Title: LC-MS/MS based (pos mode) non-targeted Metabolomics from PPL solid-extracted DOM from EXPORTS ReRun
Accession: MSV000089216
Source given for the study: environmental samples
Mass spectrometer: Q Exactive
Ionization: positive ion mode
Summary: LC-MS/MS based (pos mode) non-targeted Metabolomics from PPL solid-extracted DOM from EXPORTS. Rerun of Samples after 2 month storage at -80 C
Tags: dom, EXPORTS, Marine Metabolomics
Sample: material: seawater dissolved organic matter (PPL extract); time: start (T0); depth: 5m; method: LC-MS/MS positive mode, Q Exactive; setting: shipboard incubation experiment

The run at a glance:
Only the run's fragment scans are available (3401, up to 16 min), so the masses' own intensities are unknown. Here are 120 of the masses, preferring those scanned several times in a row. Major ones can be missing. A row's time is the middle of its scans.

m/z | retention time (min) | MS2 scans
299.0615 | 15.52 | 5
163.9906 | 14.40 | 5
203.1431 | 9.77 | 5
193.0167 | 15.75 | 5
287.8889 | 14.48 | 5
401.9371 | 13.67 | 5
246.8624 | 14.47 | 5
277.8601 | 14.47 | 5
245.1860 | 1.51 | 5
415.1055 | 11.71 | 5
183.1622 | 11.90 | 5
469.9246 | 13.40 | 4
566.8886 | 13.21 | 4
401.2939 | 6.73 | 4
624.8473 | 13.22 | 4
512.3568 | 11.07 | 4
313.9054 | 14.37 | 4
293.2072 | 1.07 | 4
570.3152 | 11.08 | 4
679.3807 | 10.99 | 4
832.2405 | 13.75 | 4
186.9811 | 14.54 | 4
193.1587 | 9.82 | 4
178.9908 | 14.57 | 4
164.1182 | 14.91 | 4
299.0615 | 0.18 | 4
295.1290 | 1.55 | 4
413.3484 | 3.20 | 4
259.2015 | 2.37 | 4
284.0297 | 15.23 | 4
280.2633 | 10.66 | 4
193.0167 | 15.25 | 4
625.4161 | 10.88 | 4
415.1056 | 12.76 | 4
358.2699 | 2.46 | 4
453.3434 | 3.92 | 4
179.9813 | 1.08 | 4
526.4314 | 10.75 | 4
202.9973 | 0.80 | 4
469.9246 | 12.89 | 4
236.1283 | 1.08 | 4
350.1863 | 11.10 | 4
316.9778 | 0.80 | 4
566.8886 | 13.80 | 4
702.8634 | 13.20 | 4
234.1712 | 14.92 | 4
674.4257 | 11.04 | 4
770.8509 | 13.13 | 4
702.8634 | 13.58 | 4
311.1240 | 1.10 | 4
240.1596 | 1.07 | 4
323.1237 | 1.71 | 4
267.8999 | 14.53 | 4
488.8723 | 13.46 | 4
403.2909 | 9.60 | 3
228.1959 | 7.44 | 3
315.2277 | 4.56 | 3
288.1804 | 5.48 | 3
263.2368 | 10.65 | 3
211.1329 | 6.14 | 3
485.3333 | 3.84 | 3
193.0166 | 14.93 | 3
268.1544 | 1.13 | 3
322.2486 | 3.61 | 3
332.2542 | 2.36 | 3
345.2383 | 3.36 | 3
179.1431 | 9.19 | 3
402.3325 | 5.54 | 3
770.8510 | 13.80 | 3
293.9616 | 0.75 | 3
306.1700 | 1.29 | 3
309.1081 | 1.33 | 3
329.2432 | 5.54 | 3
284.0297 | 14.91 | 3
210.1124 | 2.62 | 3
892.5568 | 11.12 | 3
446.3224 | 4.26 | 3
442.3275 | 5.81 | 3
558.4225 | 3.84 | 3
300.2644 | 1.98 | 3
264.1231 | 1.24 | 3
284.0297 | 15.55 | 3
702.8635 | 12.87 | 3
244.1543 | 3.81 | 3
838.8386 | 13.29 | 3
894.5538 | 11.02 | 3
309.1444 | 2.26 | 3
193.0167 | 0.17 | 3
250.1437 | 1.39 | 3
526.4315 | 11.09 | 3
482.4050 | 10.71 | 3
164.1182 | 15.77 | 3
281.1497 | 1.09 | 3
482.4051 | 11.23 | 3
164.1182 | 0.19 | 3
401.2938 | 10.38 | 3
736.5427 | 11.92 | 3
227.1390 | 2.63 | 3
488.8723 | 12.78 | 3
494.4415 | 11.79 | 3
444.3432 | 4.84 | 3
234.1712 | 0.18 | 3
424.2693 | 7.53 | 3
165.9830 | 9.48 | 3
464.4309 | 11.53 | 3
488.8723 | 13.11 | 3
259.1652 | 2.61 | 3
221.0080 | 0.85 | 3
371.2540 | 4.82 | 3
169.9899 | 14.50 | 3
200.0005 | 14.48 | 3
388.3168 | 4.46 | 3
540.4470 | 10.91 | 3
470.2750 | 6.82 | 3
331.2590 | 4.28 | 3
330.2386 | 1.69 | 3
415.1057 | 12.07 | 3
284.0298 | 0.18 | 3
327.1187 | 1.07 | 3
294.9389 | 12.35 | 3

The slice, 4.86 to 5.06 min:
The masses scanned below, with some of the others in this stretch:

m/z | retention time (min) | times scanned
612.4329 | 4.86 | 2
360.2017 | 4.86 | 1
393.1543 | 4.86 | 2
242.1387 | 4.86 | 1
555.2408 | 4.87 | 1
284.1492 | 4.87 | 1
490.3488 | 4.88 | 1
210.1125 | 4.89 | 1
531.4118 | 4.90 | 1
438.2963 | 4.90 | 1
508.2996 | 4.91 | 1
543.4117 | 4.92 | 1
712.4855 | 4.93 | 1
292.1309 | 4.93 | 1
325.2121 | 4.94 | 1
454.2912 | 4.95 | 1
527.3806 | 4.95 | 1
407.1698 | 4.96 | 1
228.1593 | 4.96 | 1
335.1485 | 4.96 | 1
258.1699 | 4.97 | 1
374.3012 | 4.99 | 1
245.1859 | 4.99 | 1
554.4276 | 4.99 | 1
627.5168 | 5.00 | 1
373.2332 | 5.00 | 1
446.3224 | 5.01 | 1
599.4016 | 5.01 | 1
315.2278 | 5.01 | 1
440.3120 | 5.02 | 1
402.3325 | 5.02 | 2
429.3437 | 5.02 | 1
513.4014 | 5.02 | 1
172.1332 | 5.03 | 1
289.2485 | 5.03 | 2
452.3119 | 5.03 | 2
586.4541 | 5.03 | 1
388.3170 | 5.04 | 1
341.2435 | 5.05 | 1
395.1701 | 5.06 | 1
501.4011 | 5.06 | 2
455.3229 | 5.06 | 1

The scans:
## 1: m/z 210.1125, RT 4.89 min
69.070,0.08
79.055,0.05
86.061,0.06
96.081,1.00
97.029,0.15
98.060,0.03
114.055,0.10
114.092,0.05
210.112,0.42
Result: Ion formula C11H16NO3+; adduct and structure open.
Annotated peaks:
69.070 C5H9+
79.055 C6H7+
86.061 C4H8NO+
96.081 C6H10N+
97.029 C5H5O2+
114.055 C5H8NO2+ (C6H8O lost)
114.092 C6H12NO+ (C5H4O2 lost)
210.112 precursor

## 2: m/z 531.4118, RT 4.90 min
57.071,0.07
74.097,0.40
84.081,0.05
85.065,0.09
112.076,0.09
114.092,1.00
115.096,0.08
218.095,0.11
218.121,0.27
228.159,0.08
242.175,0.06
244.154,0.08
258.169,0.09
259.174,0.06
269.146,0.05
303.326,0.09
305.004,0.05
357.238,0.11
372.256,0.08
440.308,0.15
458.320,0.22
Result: Low-mass fragments fit 114.092 C6H12NO+, 112.076 C6H10NO+, 85.065 C5H9O+, 84.081 C5H10N+, 74.097 C4H12N+, 57.071 C4H9+. No confident formula. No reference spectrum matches.

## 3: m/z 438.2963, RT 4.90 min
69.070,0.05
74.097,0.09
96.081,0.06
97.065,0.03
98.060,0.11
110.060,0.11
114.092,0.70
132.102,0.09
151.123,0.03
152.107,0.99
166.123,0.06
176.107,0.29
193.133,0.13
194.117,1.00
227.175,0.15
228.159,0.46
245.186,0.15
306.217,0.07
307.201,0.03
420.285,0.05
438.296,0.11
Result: Ion formula C23H40N3O5+; adduct and structure open.
Annotated peaks:
69.070 C5H9+
74.097 C4H12N+
96.081 C6H10N+
98.060 C5H8NO+
110.060 C6H8NO+
114.092 C6H12NO+
132.102 C6H14NO2+
152.107 C9H14NO+
166.123 C10H16NO+
176.107 C11H14NO+
193.133 C11H17N2O+
194.117 C11H16NO2+
227.175 C12H23N2O2+
228.159 C12H22NO3+
245.186 C12H25N2O3+
420.285 C23H38N3O4+ (H2O lost)
438.296 precursor

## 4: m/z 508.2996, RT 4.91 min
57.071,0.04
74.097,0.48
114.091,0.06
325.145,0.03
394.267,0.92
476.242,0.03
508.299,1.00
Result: Low-mass fragments fit 114.091 C6H12NO+, 74.097 C4H12N+. No confident formula. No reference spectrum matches.

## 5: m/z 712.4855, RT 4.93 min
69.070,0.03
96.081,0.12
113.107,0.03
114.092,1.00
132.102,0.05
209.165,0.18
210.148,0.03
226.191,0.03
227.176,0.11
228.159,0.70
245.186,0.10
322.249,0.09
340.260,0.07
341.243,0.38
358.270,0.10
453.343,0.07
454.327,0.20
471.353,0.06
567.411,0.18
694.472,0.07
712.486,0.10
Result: Likely O=C(O)CCCCCNC(=O)CCCCCNC(=O)CCCCCNC(=O)CCCCCNC(=O)CCCCCNC(=O)CCCCC(=O)O (C36H65N5O9, [M+H]+).
Chance of each structure for C36H65N5O9 [M+H]+:
O=C(O)CCCCCNC(=O)CCCCCNC(=O)CCCCCNC(=O)CCCCCNC(=O)CCCCCNC(=O)CCCCC(=O)O (0.71)
not listed (0.29)
Annotated peaks:
96.081 C6H10N+
114.092 C6H12NO+
132.102 C6H14NO2+ (piece *NCCCCCC(=O)O)
209.165 C12H21N2O+
227.176 C12H23N2O2+
228.159 C12H22NO3+ (piece *CCCCCC(=O)NCCCCCC(=O)O)
245.186 C12H25N2O3+ (piece *NCCCCCC(=O)NCCCCCC(=O)O)
322.249 C18H32N3O2+
340.260 C18H34N3O3+
453.343 C23H49O8+
567.411 C30H55N4O6+
712.486 precursor

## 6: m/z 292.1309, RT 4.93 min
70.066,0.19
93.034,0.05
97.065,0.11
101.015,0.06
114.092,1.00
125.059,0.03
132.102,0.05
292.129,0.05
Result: Tentative formulas, best first: C12H23NO5P+, score 0.79. Top candidate: [M+H]+ of C12H22NO5P. Under C12H23NO5P+: assigned ions: 132.102 C6H14NO2+, 114.092 C6H12NO+, 97.065 C6H9O+, 93.034 C6H5O+, 70.066 C4H8N+. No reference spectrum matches.

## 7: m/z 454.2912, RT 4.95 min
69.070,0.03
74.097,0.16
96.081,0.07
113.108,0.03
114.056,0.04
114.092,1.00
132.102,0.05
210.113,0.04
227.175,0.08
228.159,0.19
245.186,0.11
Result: Ion formula probably C23H40N3O6+.
Annotated peaks:
74.097 C4H12N+
96.081 C6H10N+
114.056 C5H8NO2+
114.092 C6H12NO+
132.102 C6H14NO2+
210.113 C11H16NO3+
227.175 C12H23N2O2+
228.159 C12H22NO3+

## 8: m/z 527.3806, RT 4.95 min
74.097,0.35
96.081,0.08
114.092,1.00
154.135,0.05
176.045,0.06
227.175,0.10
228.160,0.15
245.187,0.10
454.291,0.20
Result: Likely formula C27H50N4O6 ([M+H]+, ion C27H51N4O6+). A better scan would help confirm this.
Annotated peaks:
74.097 C4H12N+
96.081 C6H10N+
114.092 C6H12NO+
154.135 C8H16N3+
228.160 C12H22NO3+
245.187 C12H25N2O3+
454.291 C23H40N3O6+ (C4H11N lost)

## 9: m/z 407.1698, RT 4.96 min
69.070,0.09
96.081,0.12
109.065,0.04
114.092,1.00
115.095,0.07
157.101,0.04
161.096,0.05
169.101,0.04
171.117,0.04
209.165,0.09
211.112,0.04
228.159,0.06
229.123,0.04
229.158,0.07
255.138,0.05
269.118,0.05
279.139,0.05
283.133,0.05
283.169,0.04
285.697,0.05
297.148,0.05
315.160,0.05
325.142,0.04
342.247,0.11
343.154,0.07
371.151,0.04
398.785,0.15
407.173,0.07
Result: Ion formula probably C21H27O8+. A better scan would help confirm this. Some main peaks are unassigned, so the spectrum may be mixed.

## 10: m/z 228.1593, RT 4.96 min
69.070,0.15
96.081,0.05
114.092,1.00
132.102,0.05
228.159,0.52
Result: Ion formula C12H22NO3+; adduct and structure open.
Annotated peaks:
69.070 C5H9+
96.081 C6H10N+
114.092 C6H12NO+
132.102 C6H14NO2+ (C6H8O lost)
228.159 precursor

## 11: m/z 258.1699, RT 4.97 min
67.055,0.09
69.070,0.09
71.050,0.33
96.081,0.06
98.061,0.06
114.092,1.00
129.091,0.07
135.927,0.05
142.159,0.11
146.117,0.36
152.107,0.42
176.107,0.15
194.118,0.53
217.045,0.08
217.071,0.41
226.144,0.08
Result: Likely formula C13H23NO4 ([M+H]+, ion C13H24NO4+). Likely class: Fatty Acyls.
Annotated peaks:
67.055 C5H7+
69.070 C5H9+
71.050 C4H7O+
96.081 C6H10N+
98.061 C5H8NO+
114.092 C6H12NO+
129.091 C7H13O2+
142.159 C9H20N+
146.117 C7H16NO2+
152.107 C9H14NO+
176.107 C11H14NO+
194.118 C11H16NO2+
226.144 C12H20NO3+ (CH4O lost)

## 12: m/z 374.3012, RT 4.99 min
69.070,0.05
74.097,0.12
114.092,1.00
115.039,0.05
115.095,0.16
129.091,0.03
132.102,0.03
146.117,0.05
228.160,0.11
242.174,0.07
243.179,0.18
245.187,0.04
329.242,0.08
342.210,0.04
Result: Low-mass fragments fit 114.092 C6H12NO+, 74.097 C4H12N+. No confident formula. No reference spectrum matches.

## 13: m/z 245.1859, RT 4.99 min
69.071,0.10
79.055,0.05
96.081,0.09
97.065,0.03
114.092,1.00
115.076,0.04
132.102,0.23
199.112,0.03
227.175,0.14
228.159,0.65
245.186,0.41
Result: [M+H]+ of C12H24N2O3; a weak lead is N-(6-aminohexanoyl)-6-aminohexanoic acid, NCCCCCC(=O)NCCCCCC(=O)O or something close to it. Likely class: Fatty Acyls.
Chance of each structure for C12H24N2O3 [M+H]+:
N-(6-aminohexanoyl)-6-aminohexanoic acid, NCCCCCC(=O)NCCCCCC(=O)O (0.43)
not listed (0.57)
Annotated peaks:
69.071 C5H9+
79.055 C6H7+
96.081 C6H10N+
114.092 C6H12NO+
132.102 C6H14NO2+
227.175 C12H23N2O2+ (H2O lost)
228.159 C12H22NO3+ (NH3 lost)
245.186 precursor

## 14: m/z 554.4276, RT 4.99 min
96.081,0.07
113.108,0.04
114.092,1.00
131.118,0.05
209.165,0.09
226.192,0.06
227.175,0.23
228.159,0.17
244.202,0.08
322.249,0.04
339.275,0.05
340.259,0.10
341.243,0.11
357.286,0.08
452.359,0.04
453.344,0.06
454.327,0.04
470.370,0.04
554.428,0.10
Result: Likely formula C29H55N5O5 ([M+H]+, ion C29H56N5O5+).
Annotated peaks:
96.081 C6H10N+
113.108 C6H13N2+
114.092 C6H12NO+
131.118 C6H15N2O+
209.165 C12H21N2O+
226.192 C12H24N3O+
227.175 C12H23N2O2+
228.159 C12H22NO3+
244.202 C12H26N3O2+
322.249 C18H32N3O2+
339.275 C18H35N4O2+
340.259 C18H34N3O3+
452.359 C24H46N5O3+
453.344 C24H45N4O4+
470.370 C24H48N5O4+ (C5H8O lost)
554.428 precursor

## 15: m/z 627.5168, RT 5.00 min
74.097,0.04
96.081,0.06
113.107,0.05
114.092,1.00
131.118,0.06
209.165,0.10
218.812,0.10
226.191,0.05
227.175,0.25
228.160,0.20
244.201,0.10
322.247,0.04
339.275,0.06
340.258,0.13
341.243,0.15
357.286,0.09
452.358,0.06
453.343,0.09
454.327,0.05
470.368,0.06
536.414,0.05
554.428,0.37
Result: Low-mass fragments fit 131.118 C6H15N2O+, 114.092 C6H12NO+, 96.081 C6H10N+. No confident formula. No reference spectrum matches.

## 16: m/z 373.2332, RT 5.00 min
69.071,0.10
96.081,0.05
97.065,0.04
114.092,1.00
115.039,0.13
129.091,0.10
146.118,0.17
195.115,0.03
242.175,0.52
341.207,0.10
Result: Likely formula C18H32N2O6 ([M+H]+, ion C18H33N2O6+).
Chance of each structure for C18H32N2O6 [M+H]+:
COC(=O)CCCCCNC(=O)CCCCCNC(=O)CCCC(=O)O (in silico) (0.18)
not listed (0.82)
Annotated peaks:
69.071 C5H9+
96.081 C6H10N+
97.065 C6H9O+
114.092 C6H12NO+
115.039 C5H7O3+
129.091 C7H13O2+
146.118 C7H16NO2+
242.175 C13H24NO3+
341.207 C17H29N2O5+ (CH4O lost)

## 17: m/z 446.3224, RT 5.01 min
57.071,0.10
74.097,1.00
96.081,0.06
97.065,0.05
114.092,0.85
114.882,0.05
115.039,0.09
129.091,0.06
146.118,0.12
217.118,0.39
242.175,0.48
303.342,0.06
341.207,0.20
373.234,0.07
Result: Ion formula probably C22H44N3O6+. Another ion of the same compound would help confirm this.
Annotated peaks:
57.071 C4H9+
74.097 C4H12N+
96.081 C6H10N+
97.065 C6H9O+
114.092 C6H12NO+
115.039 C5H7O3+
129.091 C7H13O2+
146.118 C7H16NO2+
242.175 C13H24NO3+
373.234 C18H33N2O6+ (C4H11N lost)

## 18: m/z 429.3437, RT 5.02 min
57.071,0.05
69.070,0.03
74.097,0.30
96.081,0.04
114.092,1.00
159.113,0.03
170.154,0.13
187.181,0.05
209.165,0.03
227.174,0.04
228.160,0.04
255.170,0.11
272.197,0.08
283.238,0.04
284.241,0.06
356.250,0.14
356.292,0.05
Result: Ion formula probably C22H45N4O4+. Another ion of the same compound would help confirm this.
Annotated peaks:
57.071 C4H9+
74.097 C4H12N+
114.092 C6H12NO+
170.154 C10H20NO+
187.181 C10H23N2O+
255.170 C13H23N2O3+
272.197 C13H26N3O3+
283.238 C16H31N2O2+
356.292 C19H38N3O3+ (C3H7NO lost)

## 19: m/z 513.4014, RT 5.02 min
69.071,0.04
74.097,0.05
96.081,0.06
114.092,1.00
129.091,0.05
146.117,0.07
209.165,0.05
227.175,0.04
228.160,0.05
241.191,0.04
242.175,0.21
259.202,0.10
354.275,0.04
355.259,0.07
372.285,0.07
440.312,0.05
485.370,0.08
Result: Low-mass fragments fit 146.117 C7H16NO2+, 129.091 C7H13O2+, 114.092 C6H12NO+, 96.081 C6H10N+. Tentative formulas, best first: C27H53N4O5+, score 0.17. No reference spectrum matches.

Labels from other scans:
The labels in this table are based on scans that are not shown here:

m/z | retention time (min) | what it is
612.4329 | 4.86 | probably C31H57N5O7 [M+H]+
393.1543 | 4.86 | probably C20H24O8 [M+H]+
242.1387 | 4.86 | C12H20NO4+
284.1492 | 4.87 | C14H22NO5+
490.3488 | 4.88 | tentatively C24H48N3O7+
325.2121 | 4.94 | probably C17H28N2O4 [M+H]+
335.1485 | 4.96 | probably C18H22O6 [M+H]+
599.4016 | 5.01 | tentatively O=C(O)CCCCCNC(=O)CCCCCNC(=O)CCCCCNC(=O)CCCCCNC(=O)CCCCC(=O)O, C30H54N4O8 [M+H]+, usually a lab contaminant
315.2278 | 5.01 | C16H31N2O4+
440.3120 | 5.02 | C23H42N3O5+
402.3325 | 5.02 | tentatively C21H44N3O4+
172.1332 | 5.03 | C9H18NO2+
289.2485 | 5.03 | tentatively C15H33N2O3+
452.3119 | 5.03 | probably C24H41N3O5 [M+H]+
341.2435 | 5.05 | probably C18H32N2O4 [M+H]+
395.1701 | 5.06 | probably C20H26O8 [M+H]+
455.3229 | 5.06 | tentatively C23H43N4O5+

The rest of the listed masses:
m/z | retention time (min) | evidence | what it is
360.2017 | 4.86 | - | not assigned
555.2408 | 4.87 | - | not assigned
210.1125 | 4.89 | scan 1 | C11H16NO3+
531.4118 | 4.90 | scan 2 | not assigned
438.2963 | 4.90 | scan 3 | C23H40N3O5+
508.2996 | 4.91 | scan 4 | not assigned
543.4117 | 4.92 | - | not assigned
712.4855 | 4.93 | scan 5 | likely O=C(O)CCCCCNC(=O)CCCCCNC(=O)CCCCCNC(=O)CCCCCNC(=O)CCCCCNC(=O)CCCCC(=O)O, C36H65N5O9 [M+H]+, usually a lab contaminant
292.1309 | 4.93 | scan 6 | not assigned
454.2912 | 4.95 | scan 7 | tentatively C23H40N3O6+
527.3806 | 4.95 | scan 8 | probably C27H50N4O6 [M+H]+
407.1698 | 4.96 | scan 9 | tentatively C21H27O8+ (the spectrum may be mixed)
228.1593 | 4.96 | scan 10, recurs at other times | C12H22NO3+ (perhaps background, or a peak's tail)
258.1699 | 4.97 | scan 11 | probably C13H23NO4 [M+H]+
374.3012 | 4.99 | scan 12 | not assigned
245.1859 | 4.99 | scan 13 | tentatively N-(6-aminohexanoyl)-6-aminohexanoic acid or an isomer, C12H24N2O3 [M+H]+, usually a lab contaminant
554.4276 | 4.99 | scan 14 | probably C29H55N5O5 [M+H]+
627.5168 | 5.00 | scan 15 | not assigned
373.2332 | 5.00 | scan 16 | probably C18H32N2O6 [M+H]+
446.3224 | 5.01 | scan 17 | tentatively C22H44N3O6+
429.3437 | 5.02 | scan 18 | tentatively C22H45N4O4+
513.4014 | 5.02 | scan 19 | not assigned
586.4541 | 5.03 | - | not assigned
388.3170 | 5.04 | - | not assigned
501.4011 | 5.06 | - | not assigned